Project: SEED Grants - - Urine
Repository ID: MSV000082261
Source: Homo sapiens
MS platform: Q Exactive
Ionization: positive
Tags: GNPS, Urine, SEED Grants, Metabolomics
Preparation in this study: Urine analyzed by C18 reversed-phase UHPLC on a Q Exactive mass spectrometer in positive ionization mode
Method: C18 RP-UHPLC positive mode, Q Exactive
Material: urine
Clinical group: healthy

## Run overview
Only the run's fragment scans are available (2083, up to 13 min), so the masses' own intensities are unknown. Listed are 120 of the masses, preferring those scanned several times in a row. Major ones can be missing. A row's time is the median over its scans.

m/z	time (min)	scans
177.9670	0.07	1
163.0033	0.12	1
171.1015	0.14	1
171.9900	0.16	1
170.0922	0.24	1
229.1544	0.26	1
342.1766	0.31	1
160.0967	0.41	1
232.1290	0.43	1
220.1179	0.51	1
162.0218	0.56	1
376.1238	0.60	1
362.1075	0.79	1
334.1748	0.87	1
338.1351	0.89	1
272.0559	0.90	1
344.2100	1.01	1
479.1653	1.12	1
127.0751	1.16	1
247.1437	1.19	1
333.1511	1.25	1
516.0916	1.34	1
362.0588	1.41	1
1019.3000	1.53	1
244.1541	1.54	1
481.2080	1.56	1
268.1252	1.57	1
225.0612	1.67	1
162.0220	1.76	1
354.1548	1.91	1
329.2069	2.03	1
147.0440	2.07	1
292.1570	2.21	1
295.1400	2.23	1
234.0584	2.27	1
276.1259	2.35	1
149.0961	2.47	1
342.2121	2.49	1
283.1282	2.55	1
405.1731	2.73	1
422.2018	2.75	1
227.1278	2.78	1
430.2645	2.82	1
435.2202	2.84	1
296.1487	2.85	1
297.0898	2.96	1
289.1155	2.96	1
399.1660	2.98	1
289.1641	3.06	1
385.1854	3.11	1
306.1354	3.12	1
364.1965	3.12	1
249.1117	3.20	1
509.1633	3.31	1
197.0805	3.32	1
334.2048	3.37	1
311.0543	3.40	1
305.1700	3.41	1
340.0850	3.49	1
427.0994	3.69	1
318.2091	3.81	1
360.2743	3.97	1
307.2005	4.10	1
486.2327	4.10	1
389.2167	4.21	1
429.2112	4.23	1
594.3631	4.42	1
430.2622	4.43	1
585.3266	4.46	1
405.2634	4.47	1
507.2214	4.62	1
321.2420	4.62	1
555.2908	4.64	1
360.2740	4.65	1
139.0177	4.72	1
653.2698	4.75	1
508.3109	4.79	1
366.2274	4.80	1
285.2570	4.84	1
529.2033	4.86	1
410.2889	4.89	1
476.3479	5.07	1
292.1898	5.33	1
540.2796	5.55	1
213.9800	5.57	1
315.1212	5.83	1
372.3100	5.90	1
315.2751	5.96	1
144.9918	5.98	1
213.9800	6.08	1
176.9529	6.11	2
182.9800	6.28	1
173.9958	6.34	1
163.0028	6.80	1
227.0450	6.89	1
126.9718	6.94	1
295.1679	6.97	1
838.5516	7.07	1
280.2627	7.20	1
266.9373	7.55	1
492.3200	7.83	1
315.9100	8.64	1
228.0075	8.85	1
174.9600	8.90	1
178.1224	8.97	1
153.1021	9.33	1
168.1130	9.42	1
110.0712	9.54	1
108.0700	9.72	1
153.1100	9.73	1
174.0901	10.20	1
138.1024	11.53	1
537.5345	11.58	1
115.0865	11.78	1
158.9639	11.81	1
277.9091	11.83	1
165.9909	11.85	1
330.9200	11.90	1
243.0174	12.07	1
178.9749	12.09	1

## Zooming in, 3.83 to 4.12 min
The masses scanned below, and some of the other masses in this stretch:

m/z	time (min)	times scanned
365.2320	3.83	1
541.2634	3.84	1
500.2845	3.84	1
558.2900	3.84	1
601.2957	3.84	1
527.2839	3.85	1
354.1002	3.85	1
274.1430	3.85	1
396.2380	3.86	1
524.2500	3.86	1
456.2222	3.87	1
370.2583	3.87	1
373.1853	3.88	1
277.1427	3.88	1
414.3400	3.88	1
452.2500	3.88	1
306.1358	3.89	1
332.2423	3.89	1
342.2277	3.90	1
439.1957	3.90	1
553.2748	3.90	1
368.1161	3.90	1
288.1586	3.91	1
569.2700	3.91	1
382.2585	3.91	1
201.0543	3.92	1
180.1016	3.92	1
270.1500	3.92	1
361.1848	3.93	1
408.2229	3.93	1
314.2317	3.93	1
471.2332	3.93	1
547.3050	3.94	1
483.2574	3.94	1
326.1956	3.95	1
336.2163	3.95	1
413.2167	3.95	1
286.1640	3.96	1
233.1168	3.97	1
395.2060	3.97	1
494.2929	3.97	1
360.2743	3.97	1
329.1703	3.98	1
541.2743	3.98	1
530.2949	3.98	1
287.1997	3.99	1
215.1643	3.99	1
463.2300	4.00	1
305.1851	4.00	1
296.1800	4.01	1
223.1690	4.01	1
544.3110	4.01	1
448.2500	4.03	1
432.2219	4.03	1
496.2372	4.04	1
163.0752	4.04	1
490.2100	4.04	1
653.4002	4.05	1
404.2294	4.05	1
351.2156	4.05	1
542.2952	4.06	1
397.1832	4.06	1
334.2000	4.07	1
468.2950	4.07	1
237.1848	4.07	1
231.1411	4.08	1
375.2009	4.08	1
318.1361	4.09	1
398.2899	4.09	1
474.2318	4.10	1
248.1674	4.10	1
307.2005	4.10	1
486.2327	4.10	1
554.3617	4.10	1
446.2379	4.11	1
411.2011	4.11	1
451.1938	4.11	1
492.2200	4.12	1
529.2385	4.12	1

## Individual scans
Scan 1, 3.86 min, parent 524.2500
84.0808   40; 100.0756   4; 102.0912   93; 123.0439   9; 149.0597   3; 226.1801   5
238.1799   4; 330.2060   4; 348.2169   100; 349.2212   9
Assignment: C26H38NO10+; most likely C26H37NO10 as [M+H]+. No structure assigned. Estimated probability 0.73.
Assigned peaks:
  84.0808: C5H10N+
  102.0912: C5H12NO+
  123.0439: C7H7O2+
  226.1801: C13H24NO2+
  238.1799: C14H24NO2+
  330.2060: C20H28NO3+
  348.2169: C20H30NO4+

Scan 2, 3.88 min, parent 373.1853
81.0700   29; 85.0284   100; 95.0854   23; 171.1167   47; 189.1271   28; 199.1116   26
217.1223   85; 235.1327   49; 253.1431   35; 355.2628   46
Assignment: C18H29O8+; most likely C18H28O8 as [M+H]+. No structure assigned. Estimated probability 0.83.
Assigned peaks:
  81.0700: C6H9+
  85.0284: C4H5O2+
  95.0854: C7H11+
  171.1167: C13H15+
  189.1271: C13H17O+
  199.1116: C14H15O+
  235.1327: C14H19O3+
  253.1431: C14H21O4+

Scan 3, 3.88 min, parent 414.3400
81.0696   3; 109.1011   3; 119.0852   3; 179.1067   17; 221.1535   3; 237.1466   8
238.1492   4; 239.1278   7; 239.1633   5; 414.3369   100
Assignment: Fragments with one fitting formula: 119.0852 C9H11+, 109.1011 C8H13+, 81.0696 C6H9+. No confident formula. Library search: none.

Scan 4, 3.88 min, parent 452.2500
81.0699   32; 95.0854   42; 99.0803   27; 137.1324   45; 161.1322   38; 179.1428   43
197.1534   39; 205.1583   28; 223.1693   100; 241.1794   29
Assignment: Ion formula probably C20H38NO10+. A better scan would help confirm this. Estimated probability 0.71.
Assigned peaks:
  81.0699: C6H9+
  95.0854: C7H11+
  99.0803: C6H11O+
  137.1324: C10H17+
  161.1322: C12H17+
  179.1428: C12H19O+
  197.1534: C12H21O2+
  205.1583: C14H21O+
  223.1693: C14H23O2+
  241.1794: C14H25O3+

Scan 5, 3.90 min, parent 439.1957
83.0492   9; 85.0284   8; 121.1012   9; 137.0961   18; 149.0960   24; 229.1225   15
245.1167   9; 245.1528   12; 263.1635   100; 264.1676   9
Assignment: Mass differences fit C6H8O6 to 263.1635. Tentative formulas, best first: C22H31O9+, score 0.87. Top candidate: [M+H]+ of C22H30O9. Under C22H31O9+: assigned product ions: 263.1635 C16H23O3+, 245.1528 C16H21O2+, 245.1167 C15H17O3+, 229.1225 C15H17O2+, 149.0960 C10H13O+, 137.0961 C9H13O+, 121.1012 C9H13+, 85.0284 C4H5O2+, 83.0492 C5H7O+. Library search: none.

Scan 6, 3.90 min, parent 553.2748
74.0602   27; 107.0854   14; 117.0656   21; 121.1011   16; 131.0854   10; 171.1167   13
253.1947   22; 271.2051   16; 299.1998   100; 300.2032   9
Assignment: Fragments with one fitting formula: 171.1167 C13H15+, 131.0854 C10H11+, 121.1011 C9H13+, 117.0656 C4H9N2O2+, 107.0854 C8H11+, 74.0602 C3H8NO+. Tentative formulas, best first: C27H41N2O10+, score 0.43. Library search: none.

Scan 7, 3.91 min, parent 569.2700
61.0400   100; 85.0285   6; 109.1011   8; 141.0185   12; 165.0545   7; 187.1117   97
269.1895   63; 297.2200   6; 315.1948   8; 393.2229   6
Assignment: Fragments with one fitting formula: 141.0185 C6H5O4+, 109.1011 C8H13+, 85.0285 C4H5O2+. Tentative formulas, best first: C27H41N2O11+, score 0.32. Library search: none.

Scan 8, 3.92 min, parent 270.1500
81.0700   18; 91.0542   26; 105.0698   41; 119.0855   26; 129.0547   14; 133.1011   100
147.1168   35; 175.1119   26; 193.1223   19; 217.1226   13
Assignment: Ion formula probably C17H20NO2+. Another ion of the same compound would help confirm this. Estimated probability 0.68.
Assigned peaks:
  81.0700: C6H9+
  91.0542: C7H7+
  105.0698: C8H9+
  119.0855: C9H11+
  133.1011: C10H13+
  147.1168: C11H15+
  175.1119: C12H15O+ (loss of C5H5NO)
  193.1223: C12H17O2+ (loss of C5H3N)
  217.1226: C14H17O2+ (loss of C3H3N)

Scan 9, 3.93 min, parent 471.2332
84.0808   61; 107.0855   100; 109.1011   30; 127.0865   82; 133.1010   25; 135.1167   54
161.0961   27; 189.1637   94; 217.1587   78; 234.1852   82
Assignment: Tentative formulas, best first: C22H35N2O9+, score 0.66. Under C22H35N2O9+: assigned ions: 234.1852 C15H24NO+, 217.1587 C15H21O+, 189.1637 C14H21+, 161.0961 C11H13O+, 135.1167 C10H15+, 133.1010 C10H13+, 127.0865 C6H11N2O+, 109.1011 C8H13+, 107.0855 C8H11+, 84.0808 C5H10N+. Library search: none.

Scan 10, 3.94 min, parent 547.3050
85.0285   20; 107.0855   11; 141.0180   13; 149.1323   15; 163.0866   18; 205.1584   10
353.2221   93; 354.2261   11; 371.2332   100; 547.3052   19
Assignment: Fragments with one fitting formula: 149.1323 C11H17+, 107.0855 C8H11+, 85.0285 C4H5O2+. No confident formula. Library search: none.

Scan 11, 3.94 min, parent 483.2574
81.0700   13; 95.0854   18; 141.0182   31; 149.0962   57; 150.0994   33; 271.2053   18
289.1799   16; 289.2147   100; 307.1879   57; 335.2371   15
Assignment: Fragments with one fitting formula: 149.0962 C10H13O+, 141.0182 C6H5O4+, 95.0854 C7H11+, 81.0700 C6H9+. No confident formula. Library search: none.

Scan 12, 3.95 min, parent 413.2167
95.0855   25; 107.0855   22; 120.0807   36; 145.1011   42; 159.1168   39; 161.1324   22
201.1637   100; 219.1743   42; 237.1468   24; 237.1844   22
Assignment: Mass differences fit C6H8O6 to 237.1844. Fragments with one fitting formula: 161.1324 C12H17+, 159.1168 C12H15+, 145.1011 C11H13+, 120.0807 C8H10N+, 107.0855 C8H11+, 95.0855 C7H11+. Often a marker: 120.0807 (phenylalanine immonium); isomers are possible. Tentative formulas, best first: C22H29N4O4+, score 0.10. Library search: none.

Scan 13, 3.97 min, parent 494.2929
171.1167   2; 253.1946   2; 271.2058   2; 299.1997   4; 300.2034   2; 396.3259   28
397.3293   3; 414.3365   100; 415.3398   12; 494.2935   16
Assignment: C27H44NO5S+; most likely C27H43NO5S as [M+H]+. No structure assigned. Estimated probability 0.79.
Assigned peaks:
  396.3259: C27H42NO+ (loss of H2O4S)
  414.3365: C27H44NO2+ (loss of SO3)
  494.2935: C27H44NO5S+ precursor

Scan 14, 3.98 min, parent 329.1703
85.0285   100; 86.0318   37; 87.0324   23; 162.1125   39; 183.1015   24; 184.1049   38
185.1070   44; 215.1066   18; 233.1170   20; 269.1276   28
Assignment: Fragments with one fitting formula: 162.1125 C7H16NO3+, 85.0285 C4H5O2+. Tentative formulas, best first: C15H25N2O6+, score 0.12. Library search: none.

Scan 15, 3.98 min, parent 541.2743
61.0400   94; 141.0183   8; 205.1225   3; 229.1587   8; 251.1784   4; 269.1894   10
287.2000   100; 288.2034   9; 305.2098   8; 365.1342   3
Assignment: Fragments with one fitting formula: 141.0183 C6H5O4+. Tentative formulas, best first: C26H41N2O10+, score 0.30. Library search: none.

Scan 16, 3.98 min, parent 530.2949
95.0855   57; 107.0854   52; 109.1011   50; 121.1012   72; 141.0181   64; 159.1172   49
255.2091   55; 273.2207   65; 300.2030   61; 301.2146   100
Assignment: C26H44NO10+; most likely C26H40O10 as [M+NH4]+. No structure assigned. A better scan would help confirm this. Estimated probability 0.78.
Assigned peaks:
  95.0855: C7H11+
  107.0854: C8H11+
  109.1011: C8H13+
  121.1012: C9H13+
  141.0181: C6H5O4+
  159.1172: C12H15+
  273.2207: C19H29O+

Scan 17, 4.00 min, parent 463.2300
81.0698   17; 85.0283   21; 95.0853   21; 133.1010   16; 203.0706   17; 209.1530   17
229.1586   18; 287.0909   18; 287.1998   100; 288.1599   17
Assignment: Fragments with one fitting formula: 133.1010 C10H13+, 95.0853 C7H11+, 85.0283 C4H5O2+, 81.0698 C6H9+. No confident formula. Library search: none.

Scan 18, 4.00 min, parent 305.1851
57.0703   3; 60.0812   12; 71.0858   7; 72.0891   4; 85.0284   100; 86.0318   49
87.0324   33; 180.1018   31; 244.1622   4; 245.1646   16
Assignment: Ion formula probably C17H25N2O3+. Estimated probability 0.51.
Assigned peaks:
  60.0812: C3H10N+
  71.0858: C5H11+
  85.0284: C4H5O2+
  180.1018: C10H14NO2+
  245.1646: C15H21N2O+ (loss of C2H4O2)

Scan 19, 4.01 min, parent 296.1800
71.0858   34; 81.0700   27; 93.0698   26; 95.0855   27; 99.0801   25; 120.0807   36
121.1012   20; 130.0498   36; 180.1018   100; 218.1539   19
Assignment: Fragments with one fitting formula: 121.1012 C9H13+, 120.0807 C8H10N+, 99.0801 C6H11O+, 95.0855 C7H11+, 93.0698 C7H9+, 81.0700 C6H9+, 71.0858 C5H11+. Often a marker: 120.0807 (phenylalanine immonium); isomers are possible. No confident formula. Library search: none.

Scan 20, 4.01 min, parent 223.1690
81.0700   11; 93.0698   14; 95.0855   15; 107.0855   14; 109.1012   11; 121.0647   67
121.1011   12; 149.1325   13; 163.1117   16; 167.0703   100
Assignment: C14H23O2+; most likely C14H22O2 as [M+H]+. No structure assigned. Estimated probability 0.84.
Assigned peaks:
  81.0700: C6H9+
  93.0698: C7H9+
  95.0855: C7H11+
  107.0855: C8H11+
  109.1012: C8H13+
  121.0647: C8H9O+
  121.1011: C9H13+
  149.1325: C11H17+ (loss of C3H6O2)
  163.1117: C11H15O+ (loss of C3H8O)

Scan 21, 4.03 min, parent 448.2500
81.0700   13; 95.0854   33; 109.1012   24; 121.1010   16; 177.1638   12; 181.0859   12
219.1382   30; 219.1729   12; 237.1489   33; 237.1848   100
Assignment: Fragments with one fitting formula: 121.1010 C9H13+, 109.1012 C8H13+, 95.0854 C7H11+, 81.0700 C6H9+. Tentative formulas, best first: C25H38NO4S+, score 0.13. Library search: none.

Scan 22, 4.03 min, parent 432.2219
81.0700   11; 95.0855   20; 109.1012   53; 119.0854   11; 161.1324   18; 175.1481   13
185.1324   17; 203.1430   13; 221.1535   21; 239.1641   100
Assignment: The ion is C20H34NO9+. Estimated probability 0.98.
Assigned peaks:
  81.0700: C6H9+
  95.0855: C7H11+
  109.1012: C8H13+
  119.0854: C9H11+
  161.1324: C12H17+
  175.1481: C13H19+
  185.1324: C14H17+
  203.1430: C14H19O+
  221.1535: C14H21O2+
  239.1641: C14H23O3+

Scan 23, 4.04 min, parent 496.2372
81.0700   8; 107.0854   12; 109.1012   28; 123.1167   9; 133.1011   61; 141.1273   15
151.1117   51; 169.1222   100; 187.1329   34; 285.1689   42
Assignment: C21H38NO12+; most likely C21H34O12 as [M+NH4]+. No structure assigned. Estimated probability 0.99.
Assigned peaks:
  81.0700: C6H9+
  107.0854: C8H11+
  109.1012: C8H13+
  123.1167: C9H15+
  133.1011: C10H13+
  141.1273: C9H17O+
  151.1117: C10H15O+
  169.1222: C10H17O2+
  187.1329: C10H19O3+
  285.1689: C15H25O5+

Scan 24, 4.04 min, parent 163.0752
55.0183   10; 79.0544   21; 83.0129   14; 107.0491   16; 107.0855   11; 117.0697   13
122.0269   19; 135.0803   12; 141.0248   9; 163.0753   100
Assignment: The ion is C10H11O2+. Estimated probability 1.00.
Assigned peaks:
  55.0183: C3H3O+
  79.0544: C6H7+ (loss of C4H4O2)
  83.0129: C4H3O2+ (loss of C6H8)
  107.0491: C7H7O+ (loss of C3H4O)
  107.0855: C8H11+ (loss of C2O2)
  117.0697: C9H9+ (loss of CH2O2)
  135.0803: C9H11O+ (loss of CO)
  163.0753: C10H11O2+ precursor

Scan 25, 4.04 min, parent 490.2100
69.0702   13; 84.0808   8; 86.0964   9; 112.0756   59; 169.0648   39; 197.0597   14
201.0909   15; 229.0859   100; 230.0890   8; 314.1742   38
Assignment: Fragments with one fitting formula: 112.0756 C6H10NO+, 86.0964 C5H12N+, 84.0808 C5H10N+, 69.0702 C5H9+. No confident formula. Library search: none.

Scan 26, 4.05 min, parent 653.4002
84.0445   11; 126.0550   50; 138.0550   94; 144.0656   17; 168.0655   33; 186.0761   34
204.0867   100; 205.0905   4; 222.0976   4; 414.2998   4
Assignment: Tentatively CC(=O)NC1C(OC2CCC3(C)C(C2)CC(O)C2C3CCC3(C)C(C(C)CCC(=O)NCC(=O)O)CCC23)OC(CO)C(O)C1O or a related isomer (C34H56N2O10, [M+H]+). Estimated probability 0.51. Likely class: Steroids and steroid derivatives.
Assigned peaks:
  84.0445: C4H6NO+
  126.0550: C6H8NO2+
  138.0550: C7H8NO2+
  144.0656: C6H10NO3+
  168.0655: C8H10NO3+
  186.0761: C8H12NO4+
  204.0867: C8H14NO5+
  222.0976: C8H16NO6+
  414.2998: C26H40NO3+

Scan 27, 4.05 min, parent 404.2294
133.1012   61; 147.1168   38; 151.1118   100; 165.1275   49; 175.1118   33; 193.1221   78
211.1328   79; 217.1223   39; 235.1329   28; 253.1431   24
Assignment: Fragments with one fitting formula: 165.1275 C11H17O+, 151.1118 C10H15O+, 147.1168 C11H15+, 133.1012 C10H13+. No confident formula. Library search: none. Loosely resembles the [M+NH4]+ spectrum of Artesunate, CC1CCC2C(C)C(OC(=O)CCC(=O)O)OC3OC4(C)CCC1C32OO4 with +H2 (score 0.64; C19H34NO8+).

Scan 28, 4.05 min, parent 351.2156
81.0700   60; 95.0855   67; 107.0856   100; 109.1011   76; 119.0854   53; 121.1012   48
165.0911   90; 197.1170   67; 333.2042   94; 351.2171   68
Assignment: C20H31O5+; most likely C20H30O5 as [M+H]+. No structure assigned. Estimated probability 0.84.
Assigned peaks:
  81.0700: C6H9+
  95.0855: C7H11+
  107.0856: C8H11+
  109.1011: C8H13+
  119.0854: C9H11+
  121.1012: C9H13+
  165.0911: C10H13O2+
  197.1170: C11H17O3+
  351.2171: C20H31O5+ precursor

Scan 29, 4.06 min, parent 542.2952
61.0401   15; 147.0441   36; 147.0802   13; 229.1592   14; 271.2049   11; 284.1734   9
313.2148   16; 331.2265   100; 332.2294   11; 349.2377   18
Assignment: C27H44NO10+; most likely C27H40O10 as [M+NH4]+. No structure assigned. Estimated probability 0.92.
Assigned peaks:
  147.0441: C9H7O2+
  147.0802: C10H11O+
  229.1592: C16H21O+
  271.2049: C19H27O+
  313.2148: C21H29O2+
  331.2265: C21H31O3+
  349.2377: C21H33O4+
Chance of each structure for C27H40O10 [M+NH4]+:
  CC12CC(=O)C3C(CCC4CC(O)CCC43C)C1CCC2C(=O)COC1OC(C(=O)O)C(O)C(O)C1O (0.07)
  CC12CC(=O)C3C(CCC4CC(OC5OC(C(=O)O)C(O)C(O)C5O)CCC43C)C1CCC2C(=O)CO (0.06)
  something else (0.87)

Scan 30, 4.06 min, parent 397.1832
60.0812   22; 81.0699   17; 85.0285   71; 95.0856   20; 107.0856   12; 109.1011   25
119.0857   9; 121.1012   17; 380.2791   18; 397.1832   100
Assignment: C18H30NaO8+; most likely C18H30O8 as [M+Na]+. No structure assigned. Estimated probability 0.84.
Assigned peaks:
  81.0699: C6H9+
  85.0285: C4H5O2+
  95.0856: C7H11+
  107.0856: C8H11+
  109.1011: C8H13+
  119.0857: C9H11+
  121.1012: C9H13+
  397.1832: C18H30NaO8+ precursor

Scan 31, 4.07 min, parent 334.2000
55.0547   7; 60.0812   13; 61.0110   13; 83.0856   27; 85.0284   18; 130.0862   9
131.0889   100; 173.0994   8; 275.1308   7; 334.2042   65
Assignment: Fragments with one fitting formula: 130.0862 C6H12NO2+, 85.0284 C4H5O2+, 83.0856 C6H11+, 60.0812 C3H10N+, 55.0547 C4H7+. Often a marker: 85.0284 (the acylcarnitine marker); isomers are possible. No confident formula. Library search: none.

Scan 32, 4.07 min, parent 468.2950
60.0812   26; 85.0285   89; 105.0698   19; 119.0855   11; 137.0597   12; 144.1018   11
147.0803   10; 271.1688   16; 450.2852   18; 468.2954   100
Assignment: C25H42NO7+; most likely C25H41NO7 as [M+H]+. No structure assigned. Estimated probability 0.89. Likely class: Fatty Acyls.
Assigned peaks:
  60.0812: C3H10N+
  85.0285: C4H5O2+
  105.0698: C8H9+
  119.0855: C9H11+
  137.0597: C8H9O2+
  144.1018: C7H14NO2+
  147.0803: C10H11O+
  450.2852: C25H40NO6+ (loss of H2O)
  468.2954: C25H42NO7+ precursor

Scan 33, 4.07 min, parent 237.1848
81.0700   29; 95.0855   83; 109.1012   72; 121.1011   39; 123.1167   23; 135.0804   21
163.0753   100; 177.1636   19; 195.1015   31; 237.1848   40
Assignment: The ion is C15H25O2+. Estimated probability 1.00.
Assigned peaks:
  81.0700: C6H9+
  95.0855: C7H11+
  109.1012: C8H13+
  121.1011: C9H13+
  123.1167: C9H15+
  135.0804: C9H11O+
  177.1636: C13H21+ (loss of C2H4O2)
  237.1848: C15H25O2+ precursor
Chance of each structure:
  farnesoic acid, CC(C)=CCCC(C)=CCCC(C)=CC(=O)O as [M+H]+ (0.07)
  CC(=CC(=O)O)CCC1C(C)(C)CCCC1(C)O as [M+H-H2O]+ (0.03)
  something else (0.90)

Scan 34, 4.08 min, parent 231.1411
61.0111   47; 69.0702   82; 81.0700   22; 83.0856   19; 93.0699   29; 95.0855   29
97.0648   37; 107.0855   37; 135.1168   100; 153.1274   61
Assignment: The ion is C12H23O2S+. Estimated probability 0.99.
Assigned peaks:
  61.0111: C2H5S+
  69.0702: C5H9+
  81.0700: C6H9+
  83.0856: C6H11+
  93.0699: C7H9+
  95.0855: C7H11+
  97.0648: C6H9O+
  107.0855: C8H11+
  135.1168: C10H15+
  153.1274: C10H17O+ (loss of C2H6OS)

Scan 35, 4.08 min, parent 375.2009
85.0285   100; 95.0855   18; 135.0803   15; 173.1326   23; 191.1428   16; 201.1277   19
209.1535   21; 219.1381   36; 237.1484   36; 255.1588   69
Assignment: Elutes with scan 30, and together they fit one molecule, C18H30O8, as [M+Na]+ there and [M+H]+ here. The ion is then C18H31O8+.
Assigned peaks:
  85.0285: C4H5O2+
  95.0855: C7H11+
  135.0803: C9H11O+
  173.1326: C13H17+
  191.1428: C13H19O+
  201.1277: C14H17O+
  209.1535: C13H21O2+
  237.1484: C14H21O3+
  255.1588: C14H23O4+

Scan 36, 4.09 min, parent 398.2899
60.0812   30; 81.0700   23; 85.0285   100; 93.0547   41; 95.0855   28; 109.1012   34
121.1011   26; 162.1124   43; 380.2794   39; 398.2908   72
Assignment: Lipid: CAR 15:2;O (C22H39NO5, [M+H]+). The places of the oxygens and of any double bond are not determined.
Assigned peaks:
  60.0812: C3H10N+
  81.0700: C6H9+
  85.0285: C4H5O2+
  93.0547: C3H9O3+
  95.0855: C7H11+
  109.1012: C8H13+
  121.1011: C9H13+
  162.1124: C7H16NO3+
  380.2794: C22H38NO4+ (loss of H2O)
  398.2908: C22H40NO5+ precursor

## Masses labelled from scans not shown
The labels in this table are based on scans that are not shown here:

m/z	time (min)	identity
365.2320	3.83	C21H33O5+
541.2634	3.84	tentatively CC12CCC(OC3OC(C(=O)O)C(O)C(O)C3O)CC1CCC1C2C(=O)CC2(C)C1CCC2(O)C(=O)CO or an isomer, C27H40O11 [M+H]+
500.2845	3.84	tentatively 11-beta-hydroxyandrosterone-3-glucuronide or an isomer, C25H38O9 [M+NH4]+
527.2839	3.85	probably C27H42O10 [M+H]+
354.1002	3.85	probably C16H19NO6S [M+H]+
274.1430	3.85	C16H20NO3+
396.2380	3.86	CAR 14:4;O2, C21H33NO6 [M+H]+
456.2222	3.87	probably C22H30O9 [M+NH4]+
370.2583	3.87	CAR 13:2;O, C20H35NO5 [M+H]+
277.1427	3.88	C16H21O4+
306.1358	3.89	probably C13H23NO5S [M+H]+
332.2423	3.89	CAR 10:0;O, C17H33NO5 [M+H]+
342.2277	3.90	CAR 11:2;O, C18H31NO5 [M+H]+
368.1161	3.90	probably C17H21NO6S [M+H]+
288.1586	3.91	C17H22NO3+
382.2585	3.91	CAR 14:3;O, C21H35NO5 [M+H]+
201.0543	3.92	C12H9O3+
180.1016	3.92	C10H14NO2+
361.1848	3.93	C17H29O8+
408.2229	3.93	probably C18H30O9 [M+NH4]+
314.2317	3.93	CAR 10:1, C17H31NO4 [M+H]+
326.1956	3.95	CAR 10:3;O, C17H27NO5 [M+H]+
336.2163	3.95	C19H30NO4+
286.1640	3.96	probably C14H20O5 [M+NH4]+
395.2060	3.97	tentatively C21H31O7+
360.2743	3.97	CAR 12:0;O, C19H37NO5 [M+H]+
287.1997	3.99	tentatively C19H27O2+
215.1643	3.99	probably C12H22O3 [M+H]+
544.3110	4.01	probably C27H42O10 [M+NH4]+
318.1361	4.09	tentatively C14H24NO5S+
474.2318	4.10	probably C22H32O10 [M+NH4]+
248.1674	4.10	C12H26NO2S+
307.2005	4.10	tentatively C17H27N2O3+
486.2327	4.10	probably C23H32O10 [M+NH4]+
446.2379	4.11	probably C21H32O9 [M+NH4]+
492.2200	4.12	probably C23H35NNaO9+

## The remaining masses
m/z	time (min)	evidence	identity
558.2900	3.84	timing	probably [M+NH4]+ of the molecule that gives 541.2634 (C27H40O11)
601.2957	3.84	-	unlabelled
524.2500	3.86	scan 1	probably C26H37NO10 [M+H]+
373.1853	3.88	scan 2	probably C18H28O8 [M+H]+
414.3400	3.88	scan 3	unlabelled
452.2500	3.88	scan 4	tentatively C20H38NO10+
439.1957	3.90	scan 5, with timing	probably [M+H]+ of the molecule that gives 456.2222 (C22H30O9)
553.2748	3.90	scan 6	unlabelled
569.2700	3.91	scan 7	unlabelled
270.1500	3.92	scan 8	tentatively C17H20NO2+
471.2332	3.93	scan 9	unlabelled
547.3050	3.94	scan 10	unlabelled
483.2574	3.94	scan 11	unlabelled
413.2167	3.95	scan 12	unlabelled
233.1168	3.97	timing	probably [M+H-2H2O]+ of the molecule that gives 286.1640 (C14H20O5)
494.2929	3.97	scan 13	probably C27H43NO5S [M+H]+
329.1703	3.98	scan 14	unlabelled
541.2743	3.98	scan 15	unlabelled
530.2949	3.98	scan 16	probably C26H40O10 [M+NH4]+
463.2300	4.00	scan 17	unlabelled
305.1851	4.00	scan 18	tentatively C17H25N2O3+
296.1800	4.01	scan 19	unlabelled
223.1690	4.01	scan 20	probably C14H22O2 [M+H]+
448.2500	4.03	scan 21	unlabelled
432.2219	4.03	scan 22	C20H34NO9+
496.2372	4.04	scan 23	probably C21H34O12 [M+NH4]+
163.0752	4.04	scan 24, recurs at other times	C10H11O2+ (perhaps background, or a peak's tail)
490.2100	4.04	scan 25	unlabelled
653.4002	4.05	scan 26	tentatively CC(=O)NC1C(OC2CCC3(C)C(C2)CC(O)C2C3CCC3(C)C(C(C)CCC(=O)NCC(=O)O)CCC23)OC(CO)C(O)C1O or an isomer, C34H56N2O10 [M+H]+
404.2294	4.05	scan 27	unlabelled
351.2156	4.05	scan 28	probably C20H30O5 [M+H]+
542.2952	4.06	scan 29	probably C27H40O10 [M+NH4]+
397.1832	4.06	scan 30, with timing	probably [M+Na]+ of the molecule that gives 375.2009 (C18H30O8)
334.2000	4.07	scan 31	unlabelled
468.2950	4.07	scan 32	probably C25H41NO7 [M+H]+
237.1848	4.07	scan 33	C15H25O2+
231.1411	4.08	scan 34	C12H23O2S+
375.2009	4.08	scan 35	probably C18H30O8 [M+H]+
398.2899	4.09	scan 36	CAR 15:2;O, C22H39NO5 [M+H]+
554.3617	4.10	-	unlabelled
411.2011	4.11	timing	probably [M+H-H2O]+ of the molecule that gives 446.2379 (C21H32O9)
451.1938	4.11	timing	probably [M+Na]+ of the molecule that gives 446.2379 (C21H32O9)
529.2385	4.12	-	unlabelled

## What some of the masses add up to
- At 3.84 min, 2 masses probably come from one molecule, tentatively CC12CCC(OC3OC(C(=O)O)C(O)C(O)C3O)CC1CCC1C2C(=O)CC2(C)C1CCC2(O)C(=O)CO or an isomer (C27H40O11): 541.2634 [M+H]+ and 558.2900 [M+NH4]+.
- At 3.87 min, 2 masses probably come from one molecule, C22H30O9: 456.2222 [M+NH4]+ and 439.1957 [M+H]+.
- At 3.96 min, 2 masses probably come from one molecule, C14H20O5: 286.1640 [M+NH4]+ and 233.1168 [M+H-2H2O]+.
- At 4.08 min, 2 masses probably come from one molecule, C18H30O8: 375.2009 [M+H]+ and 397.1832 [M+Na]+.
- At 4.11 min, 3 masses probably come from one molecule, C21H32O9: 446.2379 [M+NH4]+, 451.1938 [M+Na]+ and 411.2011 [M+H-H2O]+.